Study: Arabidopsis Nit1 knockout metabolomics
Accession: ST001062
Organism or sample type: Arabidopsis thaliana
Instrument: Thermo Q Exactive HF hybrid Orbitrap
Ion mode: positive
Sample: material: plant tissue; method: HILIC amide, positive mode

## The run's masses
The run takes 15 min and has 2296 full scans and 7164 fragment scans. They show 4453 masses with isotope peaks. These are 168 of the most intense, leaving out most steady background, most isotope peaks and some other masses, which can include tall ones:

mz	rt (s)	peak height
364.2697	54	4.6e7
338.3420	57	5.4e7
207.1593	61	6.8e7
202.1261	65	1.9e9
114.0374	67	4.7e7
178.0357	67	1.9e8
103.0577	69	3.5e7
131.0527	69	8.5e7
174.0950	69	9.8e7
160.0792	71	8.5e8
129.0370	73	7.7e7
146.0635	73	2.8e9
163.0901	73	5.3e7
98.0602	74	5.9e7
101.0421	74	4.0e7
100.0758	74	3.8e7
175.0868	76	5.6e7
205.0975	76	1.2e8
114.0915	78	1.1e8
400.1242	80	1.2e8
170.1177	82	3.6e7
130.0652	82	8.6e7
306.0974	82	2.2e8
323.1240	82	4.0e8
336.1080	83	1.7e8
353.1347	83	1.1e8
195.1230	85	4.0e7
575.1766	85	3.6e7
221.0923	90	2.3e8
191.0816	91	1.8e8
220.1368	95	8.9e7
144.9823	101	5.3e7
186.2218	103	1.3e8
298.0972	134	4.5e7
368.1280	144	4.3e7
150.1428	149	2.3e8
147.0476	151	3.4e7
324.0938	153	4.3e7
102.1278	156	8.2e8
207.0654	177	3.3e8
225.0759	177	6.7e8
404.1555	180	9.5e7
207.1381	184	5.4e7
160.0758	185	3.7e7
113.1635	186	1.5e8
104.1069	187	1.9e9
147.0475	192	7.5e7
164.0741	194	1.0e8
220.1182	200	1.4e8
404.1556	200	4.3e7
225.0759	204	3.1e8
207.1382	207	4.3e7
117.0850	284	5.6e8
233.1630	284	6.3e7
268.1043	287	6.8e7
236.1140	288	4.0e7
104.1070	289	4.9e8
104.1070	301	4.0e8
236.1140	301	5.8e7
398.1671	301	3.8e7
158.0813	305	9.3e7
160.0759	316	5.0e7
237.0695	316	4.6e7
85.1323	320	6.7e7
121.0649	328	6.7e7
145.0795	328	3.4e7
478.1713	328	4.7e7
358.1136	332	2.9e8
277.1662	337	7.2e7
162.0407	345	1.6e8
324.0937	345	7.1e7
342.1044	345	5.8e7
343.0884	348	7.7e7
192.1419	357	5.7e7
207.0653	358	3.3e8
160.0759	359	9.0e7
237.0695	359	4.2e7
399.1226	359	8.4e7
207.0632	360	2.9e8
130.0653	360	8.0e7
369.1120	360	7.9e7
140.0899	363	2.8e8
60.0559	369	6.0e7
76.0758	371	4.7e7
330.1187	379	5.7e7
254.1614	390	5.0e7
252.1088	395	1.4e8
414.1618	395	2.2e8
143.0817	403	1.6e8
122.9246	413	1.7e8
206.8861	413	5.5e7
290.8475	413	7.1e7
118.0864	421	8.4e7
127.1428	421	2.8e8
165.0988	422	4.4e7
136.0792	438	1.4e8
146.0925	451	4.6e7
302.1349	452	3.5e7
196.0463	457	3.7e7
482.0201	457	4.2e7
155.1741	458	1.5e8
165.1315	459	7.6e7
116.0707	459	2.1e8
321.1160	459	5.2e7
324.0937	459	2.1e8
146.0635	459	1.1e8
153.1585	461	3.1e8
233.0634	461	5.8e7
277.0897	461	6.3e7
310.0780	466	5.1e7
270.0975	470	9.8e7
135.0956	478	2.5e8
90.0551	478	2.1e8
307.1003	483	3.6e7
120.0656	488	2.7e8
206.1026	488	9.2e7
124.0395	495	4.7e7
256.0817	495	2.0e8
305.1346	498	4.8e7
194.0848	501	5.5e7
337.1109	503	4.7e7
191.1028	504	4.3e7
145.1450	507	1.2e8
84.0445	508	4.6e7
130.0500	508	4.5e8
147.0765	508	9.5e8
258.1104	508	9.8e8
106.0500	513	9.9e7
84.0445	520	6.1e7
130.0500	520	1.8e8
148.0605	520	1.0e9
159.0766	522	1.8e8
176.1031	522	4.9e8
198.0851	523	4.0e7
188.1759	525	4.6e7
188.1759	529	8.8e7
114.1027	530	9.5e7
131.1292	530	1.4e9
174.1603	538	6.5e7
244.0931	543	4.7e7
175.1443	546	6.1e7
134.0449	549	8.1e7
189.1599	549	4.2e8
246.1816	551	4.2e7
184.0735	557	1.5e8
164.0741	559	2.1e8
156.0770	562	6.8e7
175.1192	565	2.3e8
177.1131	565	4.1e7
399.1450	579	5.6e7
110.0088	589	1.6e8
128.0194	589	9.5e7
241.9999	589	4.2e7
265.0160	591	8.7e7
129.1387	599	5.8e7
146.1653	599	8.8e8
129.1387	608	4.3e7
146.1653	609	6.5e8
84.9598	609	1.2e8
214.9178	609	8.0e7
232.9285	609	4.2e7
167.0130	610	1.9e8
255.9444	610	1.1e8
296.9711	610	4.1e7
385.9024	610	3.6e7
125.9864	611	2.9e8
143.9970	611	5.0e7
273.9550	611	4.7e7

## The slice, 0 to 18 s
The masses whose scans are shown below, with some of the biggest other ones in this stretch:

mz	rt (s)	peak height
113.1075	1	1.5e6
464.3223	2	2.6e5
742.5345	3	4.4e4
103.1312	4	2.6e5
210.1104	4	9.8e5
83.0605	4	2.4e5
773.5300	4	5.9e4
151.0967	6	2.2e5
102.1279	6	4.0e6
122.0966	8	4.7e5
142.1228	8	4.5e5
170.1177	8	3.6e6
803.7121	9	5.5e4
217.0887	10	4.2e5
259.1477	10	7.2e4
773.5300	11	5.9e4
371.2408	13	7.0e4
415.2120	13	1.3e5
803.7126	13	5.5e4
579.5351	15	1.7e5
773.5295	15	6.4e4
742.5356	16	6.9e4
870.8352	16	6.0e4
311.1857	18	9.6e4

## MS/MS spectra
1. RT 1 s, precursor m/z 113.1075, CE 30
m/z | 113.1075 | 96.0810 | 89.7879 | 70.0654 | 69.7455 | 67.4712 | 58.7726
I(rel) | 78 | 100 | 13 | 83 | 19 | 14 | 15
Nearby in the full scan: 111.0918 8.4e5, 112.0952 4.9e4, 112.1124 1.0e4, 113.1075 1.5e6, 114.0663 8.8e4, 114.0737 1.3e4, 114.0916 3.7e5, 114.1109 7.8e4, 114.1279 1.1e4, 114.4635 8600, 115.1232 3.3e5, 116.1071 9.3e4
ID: Composition C6H13N2+; not identified further.
Annotated peaks:
- 113.1075 C6H13N2+ precursor
- 96.0810 C6H10N+ loss of NH3
- 70.0654 C4H8N+ loss of C2H5N
Structure candidates for C6H12N2 [M+H]+, most likely first:
- 2,4,5-trimethyl-2,3-dihydro-1H-imidazole, CC1=C(C)NC(C)N1 (0.06)
- 5,6-dimethyl-1,2,3,6-tetrahydropyrazine, CC1=NCCNC1C (0.06)
- 1,2,3,6,7,8-hexahydro-1,4-diazocine, C1=NCCNCCC1 (0.06)
- 1-[(2R)-pyrrolidin-2-yl]ethanimine, CC(=N)C1CCCN1 (0.03)
- not listed (0.79)

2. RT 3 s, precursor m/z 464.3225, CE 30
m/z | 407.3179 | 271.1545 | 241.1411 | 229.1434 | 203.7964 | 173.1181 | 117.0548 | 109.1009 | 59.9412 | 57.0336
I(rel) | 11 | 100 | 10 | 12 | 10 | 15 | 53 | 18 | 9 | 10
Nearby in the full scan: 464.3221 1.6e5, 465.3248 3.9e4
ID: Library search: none. Candidate ion formulas, none certain: C23H46NO8+ 0.41. By mass alone: 117.0548 C5H9O3+, 109.1009 C8H13+, 57.0336 C3H5O+.

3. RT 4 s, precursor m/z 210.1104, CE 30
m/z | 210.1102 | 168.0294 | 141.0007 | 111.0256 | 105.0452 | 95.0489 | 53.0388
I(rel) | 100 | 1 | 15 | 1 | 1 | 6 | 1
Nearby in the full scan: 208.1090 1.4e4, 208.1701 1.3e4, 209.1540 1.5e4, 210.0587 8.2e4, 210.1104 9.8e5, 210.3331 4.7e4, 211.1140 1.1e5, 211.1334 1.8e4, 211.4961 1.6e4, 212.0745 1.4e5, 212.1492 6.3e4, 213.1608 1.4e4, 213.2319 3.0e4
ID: Composition C9H17NNaO3+; not identified further. Another ion of the same compound would help confirm this.

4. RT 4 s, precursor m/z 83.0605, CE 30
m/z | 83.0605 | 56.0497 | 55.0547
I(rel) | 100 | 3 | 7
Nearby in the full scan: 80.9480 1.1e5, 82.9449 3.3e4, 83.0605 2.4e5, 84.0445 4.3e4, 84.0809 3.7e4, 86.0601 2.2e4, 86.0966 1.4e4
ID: Ion C4H7N2+, likely [M+H]+ of C4H6N2; structure open.

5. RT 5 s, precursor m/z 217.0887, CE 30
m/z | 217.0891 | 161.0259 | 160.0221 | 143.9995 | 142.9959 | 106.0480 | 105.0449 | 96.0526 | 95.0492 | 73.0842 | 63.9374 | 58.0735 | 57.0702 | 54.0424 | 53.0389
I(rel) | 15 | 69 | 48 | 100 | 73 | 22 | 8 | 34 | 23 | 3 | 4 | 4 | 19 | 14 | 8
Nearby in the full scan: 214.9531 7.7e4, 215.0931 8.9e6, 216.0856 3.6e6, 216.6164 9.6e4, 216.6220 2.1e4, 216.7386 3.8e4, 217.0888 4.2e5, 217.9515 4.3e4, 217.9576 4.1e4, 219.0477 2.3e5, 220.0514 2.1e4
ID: Reads as magnesium adduct ion (MgC4H16N3O4Na+).

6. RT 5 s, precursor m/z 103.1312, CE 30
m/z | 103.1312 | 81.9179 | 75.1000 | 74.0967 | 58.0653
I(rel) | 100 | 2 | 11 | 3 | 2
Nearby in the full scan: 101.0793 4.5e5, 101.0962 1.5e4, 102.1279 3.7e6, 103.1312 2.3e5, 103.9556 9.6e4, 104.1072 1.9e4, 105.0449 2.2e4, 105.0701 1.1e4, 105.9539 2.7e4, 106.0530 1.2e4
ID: Composition C6H16N+; not identified further. The selected precursor is its M+1 isotope peak.

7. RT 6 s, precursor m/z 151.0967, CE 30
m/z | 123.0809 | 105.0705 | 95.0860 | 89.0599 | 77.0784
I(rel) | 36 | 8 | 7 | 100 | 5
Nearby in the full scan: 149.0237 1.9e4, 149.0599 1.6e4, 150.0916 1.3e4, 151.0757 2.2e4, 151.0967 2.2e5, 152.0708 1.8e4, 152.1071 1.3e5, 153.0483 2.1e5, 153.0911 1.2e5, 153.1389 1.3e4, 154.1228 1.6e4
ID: [M+H]+ of C6H14O4; best candidate, uncertain: Triethylene glycol, OCCOCCOCCO. Class: Organooxygen compounds.
Annotated peaks:
- 89.0599 C4H9O2+ loss of C2H6O2
Structure candidates for C6H14O4 [M+H]+, most likely first:
- Triethylene glycol, OCCOCCOCCO (0.67)
- not listed (0.33)

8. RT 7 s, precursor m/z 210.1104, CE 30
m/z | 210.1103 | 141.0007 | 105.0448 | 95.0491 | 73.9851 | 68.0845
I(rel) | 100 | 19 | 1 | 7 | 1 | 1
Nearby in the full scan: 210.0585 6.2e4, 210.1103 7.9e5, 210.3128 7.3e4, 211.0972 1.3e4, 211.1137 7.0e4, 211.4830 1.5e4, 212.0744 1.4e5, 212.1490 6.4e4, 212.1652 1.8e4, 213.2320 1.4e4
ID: Composition C9H17NNaO3+; not identified further. Another ion of the same compound would help confirm this.

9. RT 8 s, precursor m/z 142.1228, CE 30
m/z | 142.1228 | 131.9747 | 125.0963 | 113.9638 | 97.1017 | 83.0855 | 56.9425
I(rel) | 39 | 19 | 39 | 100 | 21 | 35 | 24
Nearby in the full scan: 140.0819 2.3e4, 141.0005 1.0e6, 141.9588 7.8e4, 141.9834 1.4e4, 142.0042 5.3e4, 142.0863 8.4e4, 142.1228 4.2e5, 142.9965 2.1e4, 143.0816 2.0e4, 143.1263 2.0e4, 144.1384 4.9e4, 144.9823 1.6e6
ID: Composition C8H16NO+; not identified further. May be an in-source fragment. Much of the strong signal is not assigned to this ion.

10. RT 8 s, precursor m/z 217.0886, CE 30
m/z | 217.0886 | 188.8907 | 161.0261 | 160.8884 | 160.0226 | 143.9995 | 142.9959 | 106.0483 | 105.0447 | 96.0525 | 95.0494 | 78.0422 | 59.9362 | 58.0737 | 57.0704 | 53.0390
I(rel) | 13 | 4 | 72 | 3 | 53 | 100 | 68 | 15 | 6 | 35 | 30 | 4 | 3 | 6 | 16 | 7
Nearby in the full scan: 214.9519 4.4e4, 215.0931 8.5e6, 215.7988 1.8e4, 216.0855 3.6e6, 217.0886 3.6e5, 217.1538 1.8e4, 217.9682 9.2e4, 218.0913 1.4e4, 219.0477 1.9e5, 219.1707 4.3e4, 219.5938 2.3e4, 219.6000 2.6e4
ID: Reads as magnesium adduct ion (MgC4H16N3O4Na+).

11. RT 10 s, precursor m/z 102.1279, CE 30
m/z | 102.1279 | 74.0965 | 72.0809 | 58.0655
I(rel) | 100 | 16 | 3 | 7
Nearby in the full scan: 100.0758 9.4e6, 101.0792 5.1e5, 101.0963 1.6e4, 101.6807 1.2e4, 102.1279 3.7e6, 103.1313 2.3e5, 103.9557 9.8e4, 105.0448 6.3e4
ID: Ion C6H16N+, likely [M+H]+ of C6H15N; structure open. Class: Organonitrogen compounds.
Annotated peaks:
- 102.1279 C6H16N+ precursor
- 74.0965 C4H12N+ loss of C2H4
- 72.0809 C4H10N+ loss of C2H6
- 58.0655 C3H8N+ loss of C3H8
Structure candidates for C6H15N [M+H]+, most likely first:
- Triethylamine, CCN(CC)CC (0.45)
- not listed (0.55)

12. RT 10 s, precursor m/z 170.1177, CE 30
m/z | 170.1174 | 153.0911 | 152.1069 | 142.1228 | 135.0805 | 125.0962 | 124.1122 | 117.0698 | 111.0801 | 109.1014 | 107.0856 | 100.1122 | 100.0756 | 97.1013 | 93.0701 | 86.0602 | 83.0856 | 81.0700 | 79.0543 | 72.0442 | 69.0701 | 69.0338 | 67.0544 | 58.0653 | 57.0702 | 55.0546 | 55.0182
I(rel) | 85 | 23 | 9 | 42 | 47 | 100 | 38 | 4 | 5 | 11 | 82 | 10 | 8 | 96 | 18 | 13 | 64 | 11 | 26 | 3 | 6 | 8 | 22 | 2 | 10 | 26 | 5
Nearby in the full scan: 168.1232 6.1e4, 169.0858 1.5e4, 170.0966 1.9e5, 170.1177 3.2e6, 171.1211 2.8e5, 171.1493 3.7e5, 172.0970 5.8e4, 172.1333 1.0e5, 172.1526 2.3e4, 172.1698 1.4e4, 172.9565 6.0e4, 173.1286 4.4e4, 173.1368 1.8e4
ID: Composition C9H16NO2+; not identified further.
Annotated peaks:
- 170.1174 C9H16NO2+ precursor
- 153.0911 C9H13O2+ loss of NH3
- 152.1069 C9H14NO+ loss of H2O
- 142.1228 C8H16NO+ loss of CO
- 135.0805 C9H11O+ loss of H2O + NH3
- 125.0962 C8H13O+ loss of CH3NO
- 124.1122 C8H14N+ loss of CH2O2
- 111.0801 C7H11O+ loss of C2H5NO
- 109.1014 C8H13+ loss of CH3NO2
- 107.0856 C8H11+ loss of CH5NO2
- 100.1122 C6H14N+ loss of C3H2O2
- 100.0756 C5H10NO+ loss of C4H6O
- 97.1013 C7H13+ loss of C2H3NO2
- 93.0701 C7H9+ loss of C2H7NO2
- 86.0602 C4H8NO+ loss of C5H8O
- 83.0856 C6H11+ loss of C3H5NO2
- 81.0700 C6H9+ loss of C3H7NO2
- 79.0543 C6H7+ loss of C3H9NO2
- 69.0701 C5H9+ loss of C4H7NO2
- 69.0338 C4H5O+ loss of C5H11NO
- 67.0544 C5H7+ loss of C4H9NO2
- 57.0702 C4H9+ loss of C5H7NO2
- 55.0546 C4H7+ loss of C5H9NO2
- 55.0182 C3H3O+ loss of C6H13NO

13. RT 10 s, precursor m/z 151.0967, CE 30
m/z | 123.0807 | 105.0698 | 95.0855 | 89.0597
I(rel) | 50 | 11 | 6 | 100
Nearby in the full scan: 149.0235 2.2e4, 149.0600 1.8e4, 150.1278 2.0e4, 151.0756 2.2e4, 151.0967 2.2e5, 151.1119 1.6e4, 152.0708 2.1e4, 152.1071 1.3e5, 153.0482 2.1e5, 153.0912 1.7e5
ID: [M+H]+ of C6H14O4; best candidate, uncertain: Triethylene glycol, OCCOCCOCCO. Class: Organooxygen compounds.
Annotated peaks:
- 89.0597 C4H9O2+ loss of C2H6O2
Structure candidates for C6H14O4 [M+H]+, most likely first:
- Triethylene glycol, OCCOCCOCCO (0.67)
- not listed (0.33)

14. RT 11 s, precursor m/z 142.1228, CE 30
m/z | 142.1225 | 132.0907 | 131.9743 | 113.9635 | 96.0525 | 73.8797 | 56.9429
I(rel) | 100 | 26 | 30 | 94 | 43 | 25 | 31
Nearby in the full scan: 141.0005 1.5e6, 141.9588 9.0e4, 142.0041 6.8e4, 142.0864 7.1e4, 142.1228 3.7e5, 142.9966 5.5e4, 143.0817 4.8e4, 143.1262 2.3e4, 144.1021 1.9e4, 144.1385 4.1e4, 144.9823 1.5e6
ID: Composition C8H16NO+; not identified further. This scan alone may not settle the call. Much of the strong signal is not assigned to this ion.

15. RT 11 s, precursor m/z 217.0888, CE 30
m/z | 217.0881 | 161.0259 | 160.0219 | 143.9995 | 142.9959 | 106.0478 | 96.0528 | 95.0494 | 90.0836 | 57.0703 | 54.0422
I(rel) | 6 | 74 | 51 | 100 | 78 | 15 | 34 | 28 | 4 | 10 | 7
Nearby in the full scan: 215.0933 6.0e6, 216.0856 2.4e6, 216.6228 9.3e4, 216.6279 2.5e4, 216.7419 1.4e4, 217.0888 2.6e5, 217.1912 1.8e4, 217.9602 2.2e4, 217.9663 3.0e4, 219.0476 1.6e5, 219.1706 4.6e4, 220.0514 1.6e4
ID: Reads as magnesium adduct ion (MgC4H16N3O4Na+).

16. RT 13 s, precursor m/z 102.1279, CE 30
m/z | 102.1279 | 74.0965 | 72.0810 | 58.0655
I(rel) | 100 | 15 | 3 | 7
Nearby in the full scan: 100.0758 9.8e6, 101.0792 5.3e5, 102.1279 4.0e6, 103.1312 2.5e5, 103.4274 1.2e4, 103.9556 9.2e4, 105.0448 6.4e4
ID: Ion C6H16N+, likely [M+H]+ of C6H15N; structure open. Class: Organonitrogen compounds.
Annotated peaks:
- 102.1279 C6H16N+ precursor
- 74.0965 C4H12N+ loss of C2H4
- 72.0810 C4H10N+ loss of C2H6
- 58.0655 C3H8N+ loss of C3H8
Structure candidates for C6H15N [M+H]+, most likely first:
- Triethylamine, CCN(CC)CC (0.45)
- not listed (0.55)

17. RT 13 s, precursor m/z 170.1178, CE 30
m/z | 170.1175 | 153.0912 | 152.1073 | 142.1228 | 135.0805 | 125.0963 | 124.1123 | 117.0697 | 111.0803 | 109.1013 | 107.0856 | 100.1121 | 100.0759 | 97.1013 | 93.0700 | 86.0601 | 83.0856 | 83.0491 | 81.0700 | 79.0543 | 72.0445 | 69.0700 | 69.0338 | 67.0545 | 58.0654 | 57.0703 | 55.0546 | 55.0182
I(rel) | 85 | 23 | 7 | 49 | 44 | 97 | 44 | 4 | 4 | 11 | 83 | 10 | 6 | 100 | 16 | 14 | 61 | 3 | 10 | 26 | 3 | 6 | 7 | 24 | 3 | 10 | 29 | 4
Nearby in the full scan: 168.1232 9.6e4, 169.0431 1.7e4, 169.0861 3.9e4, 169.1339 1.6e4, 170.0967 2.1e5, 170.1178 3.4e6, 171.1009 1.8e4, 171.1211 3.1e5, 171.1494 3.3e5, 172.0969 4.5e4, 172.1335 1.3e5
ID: Composition C9H16NO2+; not identified further.
Annotated peaks:
- 170.1175 C9H16NO2+ precursor
- 153.0912 C9H13O2+ loss of NH3
- 152.1073 C9H14NO+ loss of H2O
- 142.1228 C8H16NO+ loss of CO
- 135.0805 C9H11O+ loss of H2O + NH3
- 125.0963 C8H13O+ loss of CH3NO
- 124.1123 C8H14N+ loss of CH2O2
- 109.1013 C8H13+ loss of CH3NO2
- 107.0856 C8H11+ loss of CH5NO2
- 100.1121 C6H14N+ loss of C3H2O2
- 100.0759 C5H10NO+ loss of C4H6O
- 97.1013 C7H13+ loss of C2H3NO2
- 93.0700 C7H9+ loss of C2H7NO2
- 86.0601 C4H8NO+ loss of C5H8O
- 83.0856 C6H11+ loss of C3H5NO2
- 81.0700 C6H9+ loss of C3H7NO2
- 79.0543 C6H7+ loss of C3H9NO2
- 69.0700 C5H9+ loss of C4H7NO2
- 69.0338 C4H5O+ loss of C5H11NO
- 67.0545 C5H7+ loss of C4H9NO2
- 57.0703 C4H9+ loss of C5H7NO2
- 55.0546 C4H7+ loss of C5H9NO2
- 55.0182 C3H3O+ loss of C6H13NO

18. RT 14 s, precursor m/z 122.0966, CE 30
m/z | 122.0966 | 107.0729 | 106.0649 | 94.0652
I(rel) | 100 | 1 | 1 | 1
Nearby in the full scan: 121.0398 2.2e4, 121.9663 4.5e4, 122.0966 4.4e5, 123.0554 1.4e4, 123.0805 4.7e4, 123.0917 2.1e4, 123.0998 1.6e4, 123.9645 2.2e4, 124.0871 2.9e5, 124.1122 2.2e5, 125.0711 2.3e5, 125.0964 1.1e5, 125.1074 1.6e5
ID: Ion C8H12N+, likely [M+H]+ of C8H11N; structure open. Class: Pyridines and derivatives.
Annotated peaks:
- 122.0966 C8H12N+ precursor
- 107.0729 C7H9N+•
- 106.0649 C7H8N+ loss of CH4
- 94.0652 C6H8N+ loss of C2H4
Structure candidates for C8H11N [M+H]+, most likely first:
- 2,4,6-Trimethylpyridine, Cc1cc(C)nc(C)c1 (0.20)
- 5-Ethyl-2-methylpyridine, CCc1ccc(C)nc1 (0.04)
- 2,3,6-trimethylpyridine, Cc1ccc(C)c(C)n1 (0.03)
- not listed (0.73)

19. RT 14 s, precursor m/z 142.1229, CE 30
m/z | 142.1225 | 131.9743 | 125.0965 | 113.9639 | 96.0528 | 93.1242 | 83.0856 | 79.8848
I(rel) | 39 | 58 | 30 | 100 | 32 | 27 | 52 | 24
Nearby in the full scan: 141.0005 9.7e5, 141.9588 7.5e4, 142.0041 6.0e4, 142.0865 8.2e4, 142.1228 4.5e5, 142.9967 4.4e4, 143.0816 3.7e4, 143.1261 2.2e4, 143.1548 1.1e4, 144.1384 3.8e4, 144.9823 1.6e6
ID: Composition C8H16NO+; not identified further. May be an in-source fragment. Much of the strong signal is not assigned to this ion.

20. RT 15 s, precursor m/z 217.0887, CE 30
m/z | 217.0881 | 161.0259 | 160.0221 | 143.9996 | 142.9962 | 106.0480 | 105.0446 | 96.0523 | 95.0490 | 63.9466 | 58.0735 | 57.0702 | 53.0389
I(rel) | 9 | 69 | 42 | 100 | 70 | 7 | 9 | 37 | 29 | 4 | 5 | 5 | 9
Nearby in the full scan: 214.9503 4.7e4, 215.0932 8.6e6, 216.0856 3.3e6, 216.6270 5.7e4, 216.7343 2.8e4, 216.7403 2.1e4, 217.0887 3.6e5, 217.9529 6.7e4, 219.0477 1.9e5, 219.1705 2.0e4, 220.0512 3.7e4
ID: Reads as magnesium adduct ion (MgC4H16N3O4Na+).

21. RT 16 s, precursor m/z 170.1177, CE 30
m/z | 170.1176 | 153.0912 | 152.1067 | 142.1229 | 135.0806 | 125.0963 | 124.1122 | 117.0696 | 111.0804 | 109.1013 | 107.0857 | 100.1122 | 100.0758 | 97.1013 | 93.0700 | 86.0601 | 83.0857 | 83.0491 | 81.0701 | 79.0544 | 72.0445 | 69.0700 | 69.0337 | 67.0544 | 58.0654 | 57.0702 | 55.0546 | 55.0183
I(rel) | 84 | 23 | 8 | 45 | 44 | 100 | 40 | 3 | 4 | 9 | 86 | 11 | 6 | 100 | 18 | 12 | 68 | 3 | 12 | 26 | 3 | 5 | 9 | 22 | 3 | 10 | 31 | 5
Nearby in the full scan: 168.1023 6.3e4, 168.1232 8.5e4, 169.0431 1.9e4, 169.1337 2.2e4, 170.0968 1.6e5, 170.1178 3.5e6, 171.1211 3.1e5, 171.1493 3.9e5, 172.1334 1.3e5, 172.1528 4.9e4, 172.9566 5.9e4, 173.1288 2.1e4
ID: Composition C9H16NO2+; not identified further.
Annotated peaks:
- 170.1176 C9H16NO2+ precursor
- 153.0912 C9H13O2+ loss of NH3
- 152.1067 C9H14NO+ loss of H2O
- 142.1229 C8H16NO+ loss of CO
- 135.0806 C9H11O+ loss of H2O + NH3
- 125.0963 C8H13O+ loss of CH3NO
- 124.1122 C8H14N+ loss of CH2O2
- 109.1013 C8H13+ loss of CH3NO2
- 107.0857 C8H11+ loss of CH5NO2
- 100.1122 C6H14N+ loss of C3H2O2
- 100.0758 C5H10NO+ loss of C4H6O
- 97.1013 C7H13+ loss of C2H3NO2
- 93.0700 C7H9+ loss of C2H7NO2
- 86.0601 C4H8NO+ loss of C5H8O
- 83.0857 C6H11+ loss of C3H5NO2
- 81.0701 C6H9+ loss of C3H7NO2
- 79.0544 C6H7+ loss of C3H9NO2
- 69.0700 C5H9+ loss of C4H7NO2
- 69.0337 C4H5O+ loss of C5H11NO
- 67.0544 C5H7+ loss of C4H9NO2
- 57.0702 C4H9+ loss of C5H7NO2
- 55.0546 C4H7+ loss of C5H9NO2
- 55.0183 C3H3O+ loss of C6H13NO

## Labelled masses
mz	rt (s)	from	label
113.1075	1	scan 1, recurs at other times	C6H13N2+ (perhaps background, or a peak's tail)
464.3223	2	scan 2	not assigned
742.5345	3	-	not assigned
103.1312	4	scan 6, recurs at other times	perhaps an isotope peak of C6H16N+ (perhaps background, or a peak's tail)
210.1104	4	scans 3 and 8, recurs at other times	probably C9H17NNaO3+ (perhaps background, or a peak's tail)
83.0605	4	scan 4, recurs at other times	probably C4H6N2 [M+H]+ (perhaps background, or a peak's tail)
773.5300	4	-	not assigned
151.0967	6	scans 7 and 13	tentatively Triethylene glycol, C6H14O4 [M+H]+, usually a lab contaminant
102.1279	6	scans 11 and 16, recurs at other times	probably C6H15N [M+H]+ (perhaps background, or a peak's tail)
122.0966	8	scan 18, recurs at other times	probably C8H11N [M+H]+ (perhaps background, or a peak's tail)
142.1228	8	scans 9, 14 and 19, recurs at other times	probably C8H16NO+ (the spectrum may be mixed) (perhaps background, or a peak's tail)
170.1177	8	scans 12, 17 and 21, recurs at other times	C9H16NO2+ (perhaps background, or a peak's tail)
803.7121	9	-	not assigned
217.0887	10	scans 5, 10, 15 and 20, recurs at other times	probably a magnesium adduct ion (perhaps background, or a peak's tail)
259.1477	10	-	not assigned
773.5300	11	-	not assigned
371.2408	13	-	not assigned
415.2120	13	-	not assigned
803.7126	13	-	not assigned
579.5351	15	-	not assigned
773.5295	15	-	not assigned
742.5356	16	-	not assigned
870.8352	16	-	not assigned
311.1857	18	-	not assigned